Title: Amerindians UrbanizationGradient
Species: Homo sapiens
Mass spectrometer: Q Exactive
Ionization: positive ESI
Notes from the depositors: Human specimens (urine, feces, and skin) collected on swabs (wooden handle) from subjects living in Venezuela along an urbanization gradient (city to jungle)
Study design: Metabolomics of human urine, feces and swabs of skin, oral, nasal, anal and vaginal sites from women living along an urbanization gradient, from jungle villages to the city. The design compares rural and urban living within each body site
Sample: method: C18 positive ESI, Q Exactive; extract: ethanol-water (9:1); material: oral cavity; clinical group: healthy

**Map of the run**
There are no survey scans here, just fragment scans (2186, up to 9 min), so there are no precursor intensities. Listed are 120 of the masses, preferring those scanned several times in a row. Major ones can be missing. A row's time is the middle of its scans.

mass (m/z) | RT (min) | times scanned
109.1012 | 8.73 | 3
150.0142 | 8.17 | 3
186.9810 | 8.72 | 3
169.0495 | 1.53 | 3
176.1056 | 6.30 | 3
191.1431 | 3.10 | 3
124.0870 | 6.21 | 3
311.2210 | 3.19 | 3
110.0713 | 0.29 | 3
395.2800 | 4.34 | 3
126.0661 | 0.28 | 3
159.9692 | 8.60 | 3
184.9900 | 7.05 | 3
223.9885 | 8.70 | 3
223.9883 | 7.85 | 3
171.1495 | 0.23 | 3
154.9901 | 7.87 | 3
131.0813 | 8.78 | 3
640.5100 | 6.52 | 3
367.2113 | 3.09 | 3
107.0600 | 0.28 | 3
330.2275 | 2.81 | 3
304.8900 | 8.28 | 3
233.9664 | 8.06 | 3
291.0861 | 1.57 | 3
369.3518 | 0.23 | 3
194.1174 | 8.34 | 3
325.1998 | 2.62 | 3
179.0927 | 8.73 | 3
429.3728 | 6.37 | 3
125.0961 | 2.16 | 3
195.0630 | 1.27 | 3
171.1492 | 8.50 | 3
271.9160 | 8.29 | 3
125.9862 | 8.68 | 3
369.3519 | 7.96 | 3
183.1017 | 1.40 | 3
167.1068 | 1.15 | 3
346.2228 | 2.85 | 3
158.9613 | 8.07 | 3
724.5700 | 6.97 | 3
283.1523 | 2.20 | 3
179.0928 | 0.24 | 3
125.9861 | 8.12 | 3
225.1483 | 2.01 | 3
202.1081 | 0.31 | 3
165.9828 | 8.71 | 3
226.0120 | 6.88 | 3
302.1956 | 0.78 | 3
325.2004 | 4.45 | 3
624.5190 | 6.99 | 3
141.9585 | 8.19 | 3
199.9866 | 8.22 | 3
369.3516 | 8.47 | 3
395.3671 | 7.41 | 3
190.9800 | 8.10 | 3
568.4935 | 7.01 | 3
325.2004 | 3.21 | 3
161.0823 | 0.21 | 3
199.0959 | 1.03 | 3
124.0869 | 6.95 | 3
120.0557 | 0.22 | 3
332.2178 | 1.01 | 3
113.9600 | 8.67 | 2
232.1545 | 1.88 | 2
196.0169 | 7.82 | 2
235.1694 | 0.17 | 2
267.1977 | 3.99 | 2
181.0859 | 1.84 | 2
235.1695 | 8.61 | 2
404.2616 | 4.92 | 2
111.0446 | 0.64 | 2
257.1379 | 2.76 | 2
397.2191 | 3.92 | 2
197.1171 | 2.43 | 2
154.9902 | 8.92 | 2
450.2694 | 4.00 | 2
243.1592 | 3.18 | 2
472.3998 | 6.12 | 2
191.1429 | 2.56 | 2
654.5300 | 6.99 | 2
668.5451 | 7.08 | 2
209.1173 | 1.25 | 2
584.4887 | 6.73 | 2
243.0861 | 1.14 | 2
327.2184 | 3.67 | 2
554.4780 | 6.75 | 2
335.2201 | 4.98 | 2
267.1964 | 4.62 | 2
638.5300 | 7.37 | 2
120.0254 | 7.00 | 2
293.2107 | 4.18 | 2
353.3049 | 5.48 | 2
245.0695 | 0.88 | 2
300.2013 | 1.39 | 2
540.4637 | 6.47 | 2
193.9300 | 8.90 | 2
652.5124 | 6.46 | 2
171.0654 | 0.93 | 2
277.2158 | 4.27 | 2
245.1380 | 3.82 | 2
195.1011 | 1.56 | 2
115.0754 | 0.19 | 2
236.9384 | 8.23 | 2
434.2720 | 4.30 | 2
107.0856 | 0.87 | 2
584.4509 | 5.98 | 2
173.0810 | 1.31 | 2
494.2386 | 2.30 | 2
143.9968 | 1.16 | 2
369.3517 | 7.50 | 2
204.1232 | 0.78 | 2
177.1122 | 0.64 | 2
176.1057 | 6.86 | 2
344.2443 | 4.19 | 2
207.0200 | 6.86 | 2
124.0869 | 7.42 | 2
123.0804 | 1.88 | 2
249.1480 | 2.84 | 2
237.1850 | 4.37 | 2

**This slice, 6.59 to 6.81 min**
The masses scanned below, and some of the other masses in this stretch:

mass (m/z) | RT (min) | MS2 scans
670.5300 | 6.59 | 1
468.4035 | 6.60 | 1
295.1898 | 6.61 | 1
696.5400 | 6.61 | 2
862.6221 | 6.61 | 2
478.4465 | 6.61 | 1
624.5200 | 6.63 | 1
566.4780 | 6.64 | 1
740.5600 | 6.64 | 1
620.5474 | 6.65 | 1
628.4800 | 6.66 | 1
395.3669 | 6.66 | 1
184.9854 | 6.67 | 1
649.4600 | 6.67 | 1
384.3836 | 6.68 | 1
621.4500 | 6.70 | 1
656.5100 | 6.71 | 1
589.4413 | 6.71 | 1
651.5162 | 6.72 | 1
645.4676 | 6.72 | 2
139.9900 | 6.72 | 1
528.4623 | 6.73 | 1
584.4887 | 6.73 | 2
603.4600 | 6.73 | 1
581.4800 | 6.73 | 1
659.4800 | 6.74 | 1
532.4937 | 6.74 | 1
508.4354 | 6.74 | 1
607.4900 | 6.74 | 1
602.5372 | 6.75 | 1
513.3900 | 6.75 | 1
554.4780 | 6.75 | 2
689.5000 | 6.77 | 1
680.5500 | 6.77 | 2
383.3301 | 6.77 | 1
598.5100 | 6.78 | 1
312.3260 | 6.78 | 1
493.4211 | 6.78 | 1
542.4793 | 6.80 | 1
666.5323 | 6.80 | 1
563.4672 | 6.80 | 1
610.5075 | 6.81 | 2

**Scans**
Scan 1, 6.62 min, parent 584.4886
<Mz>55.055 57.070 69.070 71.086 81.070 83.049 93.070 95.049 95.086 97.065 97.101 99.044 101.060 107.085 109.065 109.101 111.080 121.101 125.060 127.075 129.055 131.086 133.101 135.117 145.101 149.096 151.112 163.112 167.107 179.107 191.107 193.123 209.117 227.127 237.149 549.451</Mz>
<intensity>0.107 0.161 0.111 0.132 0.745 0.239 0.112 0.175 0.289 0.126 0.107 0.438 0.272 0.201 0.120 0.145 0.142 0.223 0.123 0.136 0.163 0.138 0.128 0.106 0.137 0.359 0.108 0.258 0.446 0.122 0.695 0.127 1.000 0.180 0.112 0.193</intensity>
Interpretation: Tentative composition C34H66NO6+. This ion alone may not settle the call. (p = 0.68).
Peaks: 55.055: C4H7+; 57.070: C4H9+; 69.070: C5H9+; 71.086: C5H11+; 81.070: C6H9+; 83.049: C5H7O+; 93.070: C7H9+; 95.049: C6H7O+; 95.086: C7H11+; 97.065: C6H9O+; 97.101: C7H13+; 99.044: C5H7O2+; 101.060: C5H9O2+; 107.085: C8H11+; 109.065: C7H9O+; 109.101: C8H13+; 111.080: C7H11O+; 125.060: C7H9O2+; 127.075: C7H11O2+; 129.055: C6H9O3+; 131.086: C10H11+; 135.117: C10H15+; 145.101: C11H13+; 149.096: C10H13O+; 151.112: C10H15O+; 163.112: C11H15O+; 167.107: C10H15O2+; 179.107: C11H15O2+; 191.107: C12H15O2+; 193.123: C12H17O2+; 209.117: C12H17O3+; 227.127: C12H19O4+; 237.149: C14H21O3+; 549.451: C34H61O5+

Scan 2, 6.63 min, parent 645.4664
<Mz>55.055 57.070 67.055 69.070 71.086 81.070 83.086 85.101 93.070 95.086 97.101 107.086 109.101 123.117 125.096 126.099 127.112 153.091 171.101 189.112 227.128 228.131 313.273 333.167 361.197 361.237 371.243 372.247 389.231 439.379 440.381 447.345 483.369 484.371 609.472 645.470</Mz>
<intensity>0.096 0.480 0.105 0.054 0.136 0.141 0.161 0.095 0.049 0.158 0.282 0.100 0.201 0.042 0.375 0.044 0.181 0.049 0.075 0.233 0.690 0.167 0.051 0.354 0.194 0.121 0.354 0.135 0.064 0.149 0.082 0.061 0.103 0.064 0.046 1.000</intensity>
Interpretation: Tentative composition C37H66NaO7+. A better scan would help confirm this. (p = 0.54).
Peaks: 55.055: C4H7+; 57.070: C4H9+; 67.055: C5H7+; 69.070: C5H9+; 71.086: C5H11+; 81.070: C6H9+; 83.086: C6H11+; 85.101: C6H13+; 93.070: C7H9+; 95.086: C7H11+; 97.101: C7H13+; 107.086: C8H11+; 109.101: C8H13+; 123.117: C9H15+; 127.112: C8H15O+; 153.091: C9H13O2+; 171.101: C9H15O3+; 189.112: C9H17O4+; 227.128: C12H19O4+; 313.273: C19H37O3+; 333.167: C17H26NaO5+; 361.197: C19H30NaO5+; 389.231: C21H34NaO5+; 439.379: C27H51O4+; 645.470: C37H66NaO7+ (precursor)

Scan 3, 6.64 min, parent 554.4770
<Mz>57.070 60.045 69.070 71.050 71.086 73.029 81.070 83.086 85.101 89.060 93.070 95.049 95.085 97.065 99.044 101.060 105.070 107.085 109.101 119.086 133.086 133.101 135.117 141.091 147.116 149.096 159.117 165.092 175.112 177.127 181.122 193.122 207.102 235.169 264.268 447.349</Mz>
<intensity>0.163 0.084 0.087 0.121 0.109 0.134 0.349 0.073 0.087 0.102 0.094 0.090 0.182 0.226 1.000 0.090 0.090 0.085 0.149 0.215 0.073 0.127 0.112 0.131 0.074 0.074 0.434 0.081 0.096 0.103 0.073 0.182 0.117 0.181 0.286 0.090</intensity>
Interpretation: Tentative composition C33H64NO5+. This ion alone may not settle the call. (p = 0.74).
Peaks: 57.070: C4H9+; 69.070: C5H9+; 71.050: C4H7O+; 71.086: C5H11+; 73.029: C3H5O2+; 81.070: C6H9+; 83.086: C6H11+; 85.101: C6H13+; 93.070: C7H9+; 95.049: C6H7O+; 95.085: C7H11+; 97.065: C6H9O+; 99.044: C5H7O2+; 101.060: C5H9O2+; 105.070: C8H9+; 107.085: C8H11+; 109.101: C8H13+; 119.086: C9H11+; 135.117: C10H15+; 141.091: C8H13O2+; 147.116: C11H15+; 149.096: C10H13O+; 159.117: C12H15+; 165.092: C10H13O2+; 175.112: C12H15O+; 177.127: C12H17O+; 181.122: C11H17O2+; 193.122: C12H17O2+; 207.102: C12H15O3+; 235.169: C15H23O2+; 264.268: C18H34N+

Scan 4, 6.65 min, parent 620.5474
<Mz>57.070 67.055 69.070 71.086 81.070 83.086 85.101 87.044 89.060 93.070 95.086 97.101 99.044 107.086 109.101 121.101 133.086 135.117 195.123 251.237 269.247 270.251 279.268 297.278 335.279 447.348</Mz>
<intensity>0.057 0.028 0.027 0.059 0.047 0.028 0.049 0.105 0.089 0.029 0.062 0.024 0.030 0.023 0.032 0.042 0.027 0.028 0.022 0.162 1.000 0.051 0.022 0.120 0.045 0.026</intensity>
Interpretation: Tentative formulas, best first: C35H74NO7+ 0.18. Low-mass fragments fit 95.086 C7H11+, 89.060 C4H9O2+, 87.044 C4H7O2+, 71.086 C5H11+, 57.070 C4H9+.

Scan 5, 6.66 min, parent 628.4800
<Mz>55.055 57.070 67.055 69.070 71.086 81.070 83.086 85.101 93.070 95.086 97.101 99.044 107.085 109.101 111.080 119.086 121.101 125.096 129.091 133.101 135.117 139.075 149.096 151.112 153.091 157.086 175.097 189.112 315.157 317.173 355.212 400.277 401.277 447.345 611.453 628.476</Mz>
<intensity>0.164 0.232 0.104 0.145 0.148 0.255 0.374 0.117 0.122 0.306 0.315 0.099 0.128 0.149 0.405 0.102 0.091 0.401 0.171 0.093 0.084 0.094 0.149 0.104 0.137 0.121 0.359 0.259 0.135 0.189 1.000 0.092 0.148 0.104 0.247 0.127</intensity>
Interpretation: Tentative formulas, best first: C35H66NO8+ 0.70. Top candidate: [M+NH4]+ of C35H62O8. If C35H66NO8+: fragments: 611.453 C35H63O8+, 355.212 C19H31O6+, 317.173 C19H25O4+, 189.112 C9H17O4+, 175.097 C8H15O4+, 157.086 C8H13O3+, 153.091 C9H13O2+, 151.112 C10H15O+, 149.096 C10H13O+, 139.075 C8H11O2+, 135.117 C10H15+, 129.091 C7H13O2+, 119.086 C9H11+, 111.080 C7H11O+, 109.101 C8H13+, 107.085 C8H11+, 99.044 C5H7O2+, 97.101 C7H13+, 95.086 C7H11+, 93.070 C7H9+, 85.101 C6H13+, 83.086 C6H11+, 81.070 C6H9+, 71.086 C5H11+, 69.070 C5H9+, 67.055 C5H7+, 57.070 C4H9+, 55.055 C4H7+. Mass differences fit NH3 to 611.453.

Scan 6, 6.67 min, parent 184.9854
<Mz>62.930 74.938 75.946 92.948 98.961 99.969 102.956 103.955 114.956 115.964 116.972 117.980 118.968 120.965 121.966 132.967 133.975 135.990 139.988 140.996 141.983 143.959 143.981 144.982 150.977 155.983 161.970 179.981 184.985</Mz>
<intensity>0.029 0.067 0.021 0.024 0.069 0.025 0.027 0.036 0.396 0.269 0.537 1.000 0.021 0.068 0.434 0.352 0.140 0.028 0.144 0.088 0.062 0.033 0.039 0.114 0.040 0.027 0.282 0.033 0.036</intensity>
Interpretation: Reads as inorganic or metal-containing ion. (p = 0.80)

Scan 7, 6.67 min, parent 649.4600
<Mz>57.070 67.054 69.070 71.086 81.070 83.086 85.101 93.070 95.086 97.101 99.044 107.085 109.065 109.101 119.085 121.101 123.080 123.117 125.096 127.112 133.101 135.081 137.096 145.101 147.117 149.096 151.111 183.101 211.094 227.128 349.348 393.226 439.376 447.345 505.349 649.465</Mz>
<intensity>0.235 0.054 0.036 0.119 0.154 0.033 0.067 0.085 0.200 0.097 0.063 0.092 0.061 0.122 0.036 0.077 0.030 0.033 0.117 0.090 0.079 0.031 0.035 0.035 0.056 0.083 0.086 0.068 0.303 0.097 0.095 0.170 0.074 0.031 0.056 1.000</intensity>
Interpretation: Low-mass fragments fit 147.117 C11H15+, 145.101 C11H13+, 135.081 C9H11O+, 123.117 C9H15+, 119.085 C9H11+, 109.101 C8H13+, 107.085 C8H11+, 97.101 C7H13+, 95.086 C7H11+, 93.070 C7H9+, 85.101 C6H13+, 83.086 C6H11+, 81.070 C6H9+, 71.086 C5H11+, 69.070 C5H9+, 67.054 C5H7+, 57.070 C4H9+.

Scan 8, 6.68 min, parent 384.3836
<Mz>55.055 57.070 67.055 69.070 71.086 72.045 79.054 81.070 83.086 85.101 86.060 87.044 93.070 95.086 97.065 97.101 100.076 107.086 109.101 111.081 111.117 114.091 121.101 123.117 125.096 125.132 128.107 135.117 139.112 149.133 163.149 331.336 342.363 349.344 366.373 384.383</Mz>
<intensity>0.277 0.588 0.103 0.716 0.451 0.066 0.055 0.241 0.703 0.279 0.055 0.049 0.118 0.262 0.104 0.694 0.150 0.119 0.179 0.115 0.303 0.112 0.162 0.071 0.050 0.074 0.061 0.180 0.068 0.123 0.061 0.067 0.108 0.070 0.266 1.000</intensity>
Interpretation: The ion is C24H50NO2+. (p = 0.93).
Peaks: 55.055: C4H7+; 57.070: C4H9+; 67.055: C5H7+; 69.070: C5H9+; 71.086: C5H11+; 72.045: C3H6NO+; 79.054: C6H7+; 81.070: C6H9+; 83.086: C6H11+; 85.101: C6H13+; 86.060: C4H8NO+; 87.044: C4H7O2+; 93.070: C7H9+; 95.086: C7H11+; 97.065: C6H9O+; 97.101: C7H13+; 100.076: C5H10NO+; 107.086: C8H11+; 109.101: C8H13+; 111.081: C7H11O+; 111.117: C8H15+; 114.091: C6H12NO+; 123.117: C9H15+; 125.132: C9H17+; 128.107: C7H14NO+; 135.117: C10H15+; 139.112: C9H15O+; 149.133: C11H17+; 163.149: C12H19+; 331.336: C24H43+; 366.373: C24H48NO+; 384.383: C24H50NO2+ (precursor)

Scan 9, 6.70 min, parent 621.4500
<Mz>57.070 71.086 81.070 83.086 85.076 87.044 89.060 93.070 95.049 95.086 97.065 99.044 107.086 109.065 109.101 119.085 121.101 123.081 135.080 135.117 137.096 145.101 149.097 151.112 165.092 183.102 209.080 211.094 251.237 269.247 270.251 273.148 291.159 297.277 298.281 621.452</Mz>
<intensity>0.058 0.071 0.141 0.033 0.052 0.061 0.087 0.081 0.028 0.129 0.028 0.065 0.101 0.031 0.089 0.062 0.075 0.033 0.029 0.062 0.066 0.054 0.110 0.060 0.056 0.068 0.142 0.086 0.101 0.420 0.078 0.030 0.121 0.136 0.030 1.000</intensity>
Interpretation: C38H62NaO5+; most likely C38H62O5 as [M+Na]+. No structure assigned. This ion alone may not settle the call. (p = 0.71).
Peaks: 57.070: C4H9+; 71.086: C5H11+; 81.070: C6H9+; 83.086: C6H11+; 87.044: C4H7O2+; 93.070: C7H9+; 95.049: C6H7O+; 95.086: C7H11+; 97.065: C6H9O+; 99.044: C5H7O2+; 107.086: C8H11+; 109.065: C7H9O+; 109.101: C8H13+; 119.085: C9H11+; 135.080: C9H11O+; 135.117: C10H15+; 137.096: C9H13O+; 145.101: C11H13+; 149.097: C10H13O+; 151.112: C10H15O+; 165.092: C10H13O2+; 183.102: C10H15O3+; 209.080: C9H14NaO4+; 211.094: C9H16NaO4+; 251.237: C17H31O+; 269.247: C17H33O2+; 273.148: C17H21O3+; 291.159: C17H23O4+; 621.452: C38H62NaO5+ (precursor)

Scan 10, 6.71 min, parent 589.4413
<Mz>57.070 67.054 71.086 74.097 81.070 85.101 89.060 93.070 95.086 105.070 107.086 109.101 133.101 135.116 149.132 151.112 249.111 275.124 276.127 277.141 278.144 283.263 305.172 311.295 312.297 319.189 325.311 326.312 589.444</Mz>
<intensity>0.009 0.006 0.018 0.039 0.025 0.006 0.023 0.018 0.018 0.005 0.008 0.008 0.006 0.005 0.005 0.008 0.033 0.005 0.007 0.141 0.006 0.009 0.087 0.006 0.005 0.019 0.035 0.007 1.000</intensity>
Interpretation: Low-mass fragments fit 151.112 C10H15O+, 109.101 C8H13+, 107.086 C8H11+, 95.086 C7H11+, 93.070 C7H9+, 89.060 C4H9O2+, 81.070 C6H9+, 74.097 C4H12N+, 71.086 C5H11+, 57.070 C4H9+. Often a marker: 89.060 (polyethylene glycol unit); isomers are possible.

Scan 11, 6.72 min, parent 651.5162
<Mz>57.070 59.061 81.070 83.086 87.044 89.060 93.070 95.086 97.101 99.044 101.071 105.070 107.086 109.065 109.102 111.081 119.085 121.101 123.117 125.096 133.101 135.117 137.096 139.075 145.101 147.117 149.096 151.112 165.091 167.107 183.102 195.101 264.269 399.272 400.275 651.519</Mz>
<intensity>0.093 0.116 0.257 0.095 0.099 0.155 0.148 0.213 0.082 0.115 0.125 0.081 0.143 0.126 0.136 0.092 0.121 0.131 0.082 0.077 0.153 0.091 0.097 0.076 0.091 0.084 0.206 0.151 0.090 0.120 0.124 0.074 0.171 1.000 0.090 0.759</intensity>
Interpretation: Low-mass fragments fit 149.096 C10H13O+, 147.117 C11H15+, 145.101 C11H13+, 135.117 C10H15+, 123.117 C9H15+, 119.085 C9H11+, 109.102 C8H13+, 107.086 C8H11+, 105.070 C8H9+, 101.071 C4H9N2O+, 99.044 C5H7O2+, 97.101 C7H13+, 95.086 C7H11+, 93.070 C7H9+, 89.060 C4H9O2+, 87.044 C4H7O2+, 83.086 C6H11+, 81.070 C6H9+, 59.061 C2H7N2+, 57.070 C4H9+. Often a marker: 89.060 (polyethylene glycol unit); isomers are possible.

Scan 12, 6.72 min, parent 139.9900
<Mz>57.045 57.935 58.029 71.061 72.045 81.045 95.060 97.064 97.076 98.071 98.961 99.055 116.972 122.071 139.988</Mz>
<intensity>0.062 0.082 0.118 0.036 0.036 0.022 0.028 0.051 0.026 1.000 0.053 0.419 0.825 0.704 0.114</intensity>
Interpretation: No annotation.

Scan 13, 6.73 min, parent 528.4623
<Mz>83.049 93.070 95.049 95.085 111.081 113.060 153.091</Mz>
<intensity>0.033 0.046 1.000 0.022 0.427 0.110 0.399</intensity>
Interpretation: Level 4: C31H58O5 | [M+NH4]+.
Peaks: 93.070: C7H9+; 95.049: C6H7O+; 111.081: C7H11O+; 113.060: C6H9O2+; 153.091: C9H13O2+

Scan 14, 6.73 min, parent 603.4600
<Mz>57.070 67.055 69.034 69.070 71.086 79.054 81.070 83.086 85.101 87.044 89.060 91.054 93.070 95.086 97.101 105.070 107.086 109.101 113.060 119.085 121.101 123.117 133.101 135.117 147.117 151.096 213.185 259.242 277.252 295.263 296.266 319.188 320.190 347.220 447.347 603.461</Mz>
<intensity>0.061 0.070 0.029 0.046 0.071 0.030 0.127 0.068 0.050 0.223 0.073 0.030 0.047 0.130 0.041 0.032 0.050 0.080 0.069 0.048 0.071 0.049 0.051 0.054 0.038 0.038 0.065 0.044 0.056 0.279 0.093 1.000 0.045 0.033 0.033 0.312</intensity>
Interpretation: Tentative composition C35H64NaO6+. This spectrum alone may not be enough to confirm it. (p = 0.54).
Peaks: 57.070: C4H9+; 67.055: C5H7+; 69.070: C5H9+; 71.086: C5H11+; 81.070: C6H9+; 83.086: C6H11+; 85.101: C6H13+; 87.044: C4H7O2+; 93.070: C7H9+; 95.086: C7H11+; 97.101: C7H13+; 107.086: C8H11+; 109.101: C8H13+; 113.060: C6H9O2+; 119.085: C9H11+; 123.117: C9H15+; 135.117: C10H15+; 213.185: C13H25O2+; 259.242: C19H31+; 277.252: C19H33O+; 295.263: C19H35O2+; 319.188: C17H28NaO4+; 603.461: C35H64NaO6+ (precursor)

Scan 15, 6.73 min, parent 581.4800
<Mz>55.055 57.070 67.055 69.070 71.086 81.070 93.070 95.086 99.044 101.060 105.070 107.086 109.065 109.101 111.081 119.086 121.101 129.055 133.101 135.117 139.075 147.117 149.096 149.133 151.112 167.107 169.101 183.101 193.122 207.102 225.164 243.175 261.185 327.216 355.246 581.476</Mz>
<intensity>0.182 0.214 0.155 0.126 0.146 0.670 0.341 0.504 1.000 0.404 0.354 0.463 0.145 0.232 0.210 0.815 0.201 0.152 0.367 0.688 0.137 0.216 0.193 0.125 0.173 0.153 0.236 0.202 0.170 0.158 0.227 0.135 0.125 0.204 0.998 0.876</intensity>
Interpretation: Low-mass fragments fit 169.101 C13H13+, 151.112 C10H15O+, 149.133 C11H17+, 147.117 C11H15+, 135.117 C10H15+, 119.086 C9H11+, 109.101 C8H13+, 107.086 C8H11+, 105.070 C8H9+, 101.060 C5H9O2+, 95.086 C7H11+, 93.070 C7H9+, 81.070 C6H9+, 71.086 C5H11+, 69.070 C5H9+, 67.055 C5H7+, 57.070 C4H9+, 55.055 C4H7+.

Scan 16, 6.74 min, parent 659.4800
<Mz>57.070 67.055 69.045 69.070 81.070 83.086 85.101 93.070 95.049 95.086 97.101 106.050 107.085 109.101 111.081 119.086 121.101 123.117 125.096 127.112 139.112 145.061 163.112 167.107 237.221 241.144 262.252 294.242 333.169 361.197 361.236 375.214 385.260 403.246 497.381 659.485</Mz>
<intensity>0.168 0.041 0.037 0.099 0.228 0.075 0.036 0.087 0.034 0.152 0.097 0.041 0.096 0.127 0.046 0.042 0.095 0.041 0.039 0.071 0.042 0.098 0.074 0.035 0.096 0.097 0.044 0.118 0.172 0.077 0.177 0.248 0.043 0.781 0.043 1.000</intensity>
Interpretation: Low-mass fragments fit 163.112 C11H15O+, 145.061 C5H9N2O3+, 139.112 C9H15O+, 123.117 C9H15+, 119.086 C9H11+, 111.081 C7H11O+, 109.101 C8H13+, 107.085 C8H11+, 106.050 C3H8NO3+, 97.101 C7H13+, 95.086 C7H11+, 93.070 C7H9+, 83.086 C6H11+, 81.070 C6H9+, 69.070 C5H9+, 67.055 C5H7+, 57.070 C4H9+.

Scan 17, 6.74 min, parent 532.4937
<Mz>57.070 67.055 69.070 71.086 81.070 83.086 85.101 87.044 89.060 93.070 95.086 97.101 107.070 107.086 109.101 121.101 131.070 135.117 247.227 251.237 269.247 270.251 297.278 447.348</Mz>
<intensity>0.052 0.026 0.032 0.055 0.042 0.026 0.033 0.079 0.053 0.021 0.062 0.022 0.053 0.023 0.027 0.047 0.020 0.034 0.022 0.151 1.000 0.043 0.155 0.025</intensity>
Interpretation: Tentative composition C31H66NO5+. This ion alone may not settle the call. (p = 0.58).
Peaks: 57.070: C4H9+; 71.086: C5H11+; 81.070: C6H9+; 87.044: C4H7O2+; 95.086: C7H11+; 107.070: C4H11O3+; 251.237: C17H31O+; 269.247: C17H33O2+

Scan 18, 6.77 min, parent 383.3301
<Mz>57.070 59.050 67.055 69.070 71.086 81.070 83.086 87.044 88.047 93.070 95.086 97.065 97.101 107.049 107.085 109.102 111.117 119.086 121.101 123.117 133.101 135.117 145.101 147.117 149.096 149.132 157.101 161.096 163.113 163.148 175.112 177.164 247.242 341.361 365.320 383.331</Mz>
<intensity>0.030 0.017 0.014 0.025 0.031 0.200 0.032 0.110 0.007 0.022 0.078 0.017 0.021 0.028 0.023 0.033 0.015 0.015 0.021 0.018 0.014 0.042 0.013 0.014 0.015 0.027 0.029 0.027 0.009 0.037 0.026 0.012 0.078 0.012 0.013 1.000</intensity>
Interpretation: The ion is C27H43O+. (p = 0.94).
Ranked candidates for C27H42O [M+H]+: 3,5-cholestadien-7-one, CC(C)CCCC(C)C1CCC2C3C(=O)C=C4C=CCCC4(C)C3CCC12C, p=21%; Cholest-4,6-Dien-3-One, CC(C)CCCC(C)C1CCC2C3C=CC4=CC(=O)CCC4(C)C3CCC12C, p=10%; not listed, p=69%
Peaks: 57.070: C4H9+; 59.050: C3H7O+; 67.055: C5H7+; 69.070: C5H9+; 71.086: C5H11+; 81.070: C6H9+; 83.086: C6H11+; 93.070: C7H9+; 95.086: C7H11+; 97.065: C6H9O+; 97.101: C7H13+; 107.049: C7H7O+; 107.085: C8H11+; 109.102: C8H13+; 111.117: C8H15+; 119.086: C9H11+; 123.117: C9H15+; 135.117: C10H15+; 145.101: C11H13+; 147.117: C11H15+; 149.096: C10H13O+; 149.132: C11H17+; 157.101: C12H13+; 161.096: C11H13O+; 163.113: C11H15O+; 163.148: C12H19+; 175.112: C12H15O+; 177.164: C13H21+; 247.242: C18H31+; 365.320: C27H41+; 383.331: C27H43O+ (precursor)

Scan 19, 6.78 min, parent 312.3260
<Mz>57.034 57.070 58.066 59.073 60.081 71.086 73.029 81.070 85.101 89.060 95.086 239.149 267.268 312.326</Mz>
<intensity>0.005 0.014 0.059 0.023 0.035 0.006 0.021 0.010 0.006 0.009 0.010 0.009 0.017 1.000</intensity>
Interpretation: C20H42NO+; most likely C20H42NO as [M]+. No structure assigned. (p = 0.71).
Ranked candidates for C20H42NO [M]+: CCCCCCCCCCCCCCCC(=O)C[N+](C)(C)C (in silico), p=12%; CCCCCCCCCCCCCCC(=O)CC[N+](C)(C)C (in silico), p=8%; not listed, p=80%
Peaks: 57.034: C3H5O+; 57.070: C4H9+; 58.066: C3H8N+; 60.081: C3H10N+; 71.086: C5H11+; 81.070: C6H9+; 85.101: C6H13+; 95.086: C7H11+; 267.268: C18H35O+; 312.326: C20H42NO+ (precursor)

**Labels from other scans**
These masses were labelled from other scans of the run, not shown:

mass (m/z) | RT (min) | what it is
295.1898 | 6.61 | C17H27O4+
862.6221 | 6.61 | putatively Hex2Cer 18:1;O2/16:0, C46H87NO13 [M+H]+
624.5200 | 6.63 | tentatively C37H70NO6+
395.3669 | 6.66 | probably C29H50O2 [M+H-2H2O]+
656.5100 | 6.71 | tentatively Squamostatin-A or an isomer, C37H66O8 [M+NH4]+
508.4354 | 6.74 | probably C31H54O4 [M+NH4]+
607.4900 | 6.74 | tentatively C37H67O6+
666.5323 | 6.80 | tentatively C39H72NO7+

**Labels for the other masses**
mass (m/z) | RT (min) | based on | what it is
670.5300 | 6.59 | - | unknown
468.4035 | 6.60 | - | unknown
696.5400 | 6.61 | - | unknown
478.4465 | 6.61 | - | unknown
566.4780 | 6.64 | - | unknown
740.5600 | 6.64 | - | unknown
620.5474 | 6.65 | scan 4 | unknown
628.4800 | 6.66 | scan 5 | unknown
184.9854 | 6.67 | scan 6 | probably an inorganic or metal-containing ion
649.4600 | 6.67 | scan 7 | unknown
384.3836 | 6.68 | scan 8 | C24H50NO2+
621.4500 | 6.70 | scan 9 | probably C38H62O5 [M+Na]+
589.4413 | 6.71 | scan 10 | unknown
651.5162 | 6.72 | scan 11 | unknown
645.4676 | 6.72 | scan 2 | tentatively C37H66NaO7+
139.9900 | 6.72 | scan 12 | unknown
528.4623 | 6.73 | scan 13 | probably C31H58O5 [M+NH4]+
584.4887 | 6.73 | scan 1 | tentatively C34H66NO6+
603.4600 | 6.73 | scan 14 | tentatively C35H64NaO6+
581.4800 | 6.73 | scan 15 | unknown
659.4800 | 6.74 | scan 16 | unknown
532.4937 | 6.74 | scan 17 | tentatively C31H66NO5+
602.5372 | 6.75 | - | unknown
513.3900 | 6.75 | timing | probably [M+Na]+ of the molecule that gives 508.4354 (C31H54O4)
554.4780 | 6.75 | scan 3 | tentatively C33H64NO5+
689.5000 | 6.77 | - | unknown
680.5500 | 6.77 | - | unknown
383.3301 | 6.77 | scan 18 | C27H43O+
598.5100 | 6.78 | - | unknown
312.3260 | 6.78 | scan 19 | probably C20H42NO [M]+
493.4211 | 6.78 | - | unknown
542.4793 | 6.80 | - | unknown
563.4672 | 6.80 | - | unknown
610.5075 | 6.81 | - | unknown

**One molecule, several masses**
- At 6.74 min, 2 masses probably come from one molecule, C31H54O4: 508.4354 [M+NH4]+ and 513.3900 [M+Na]+.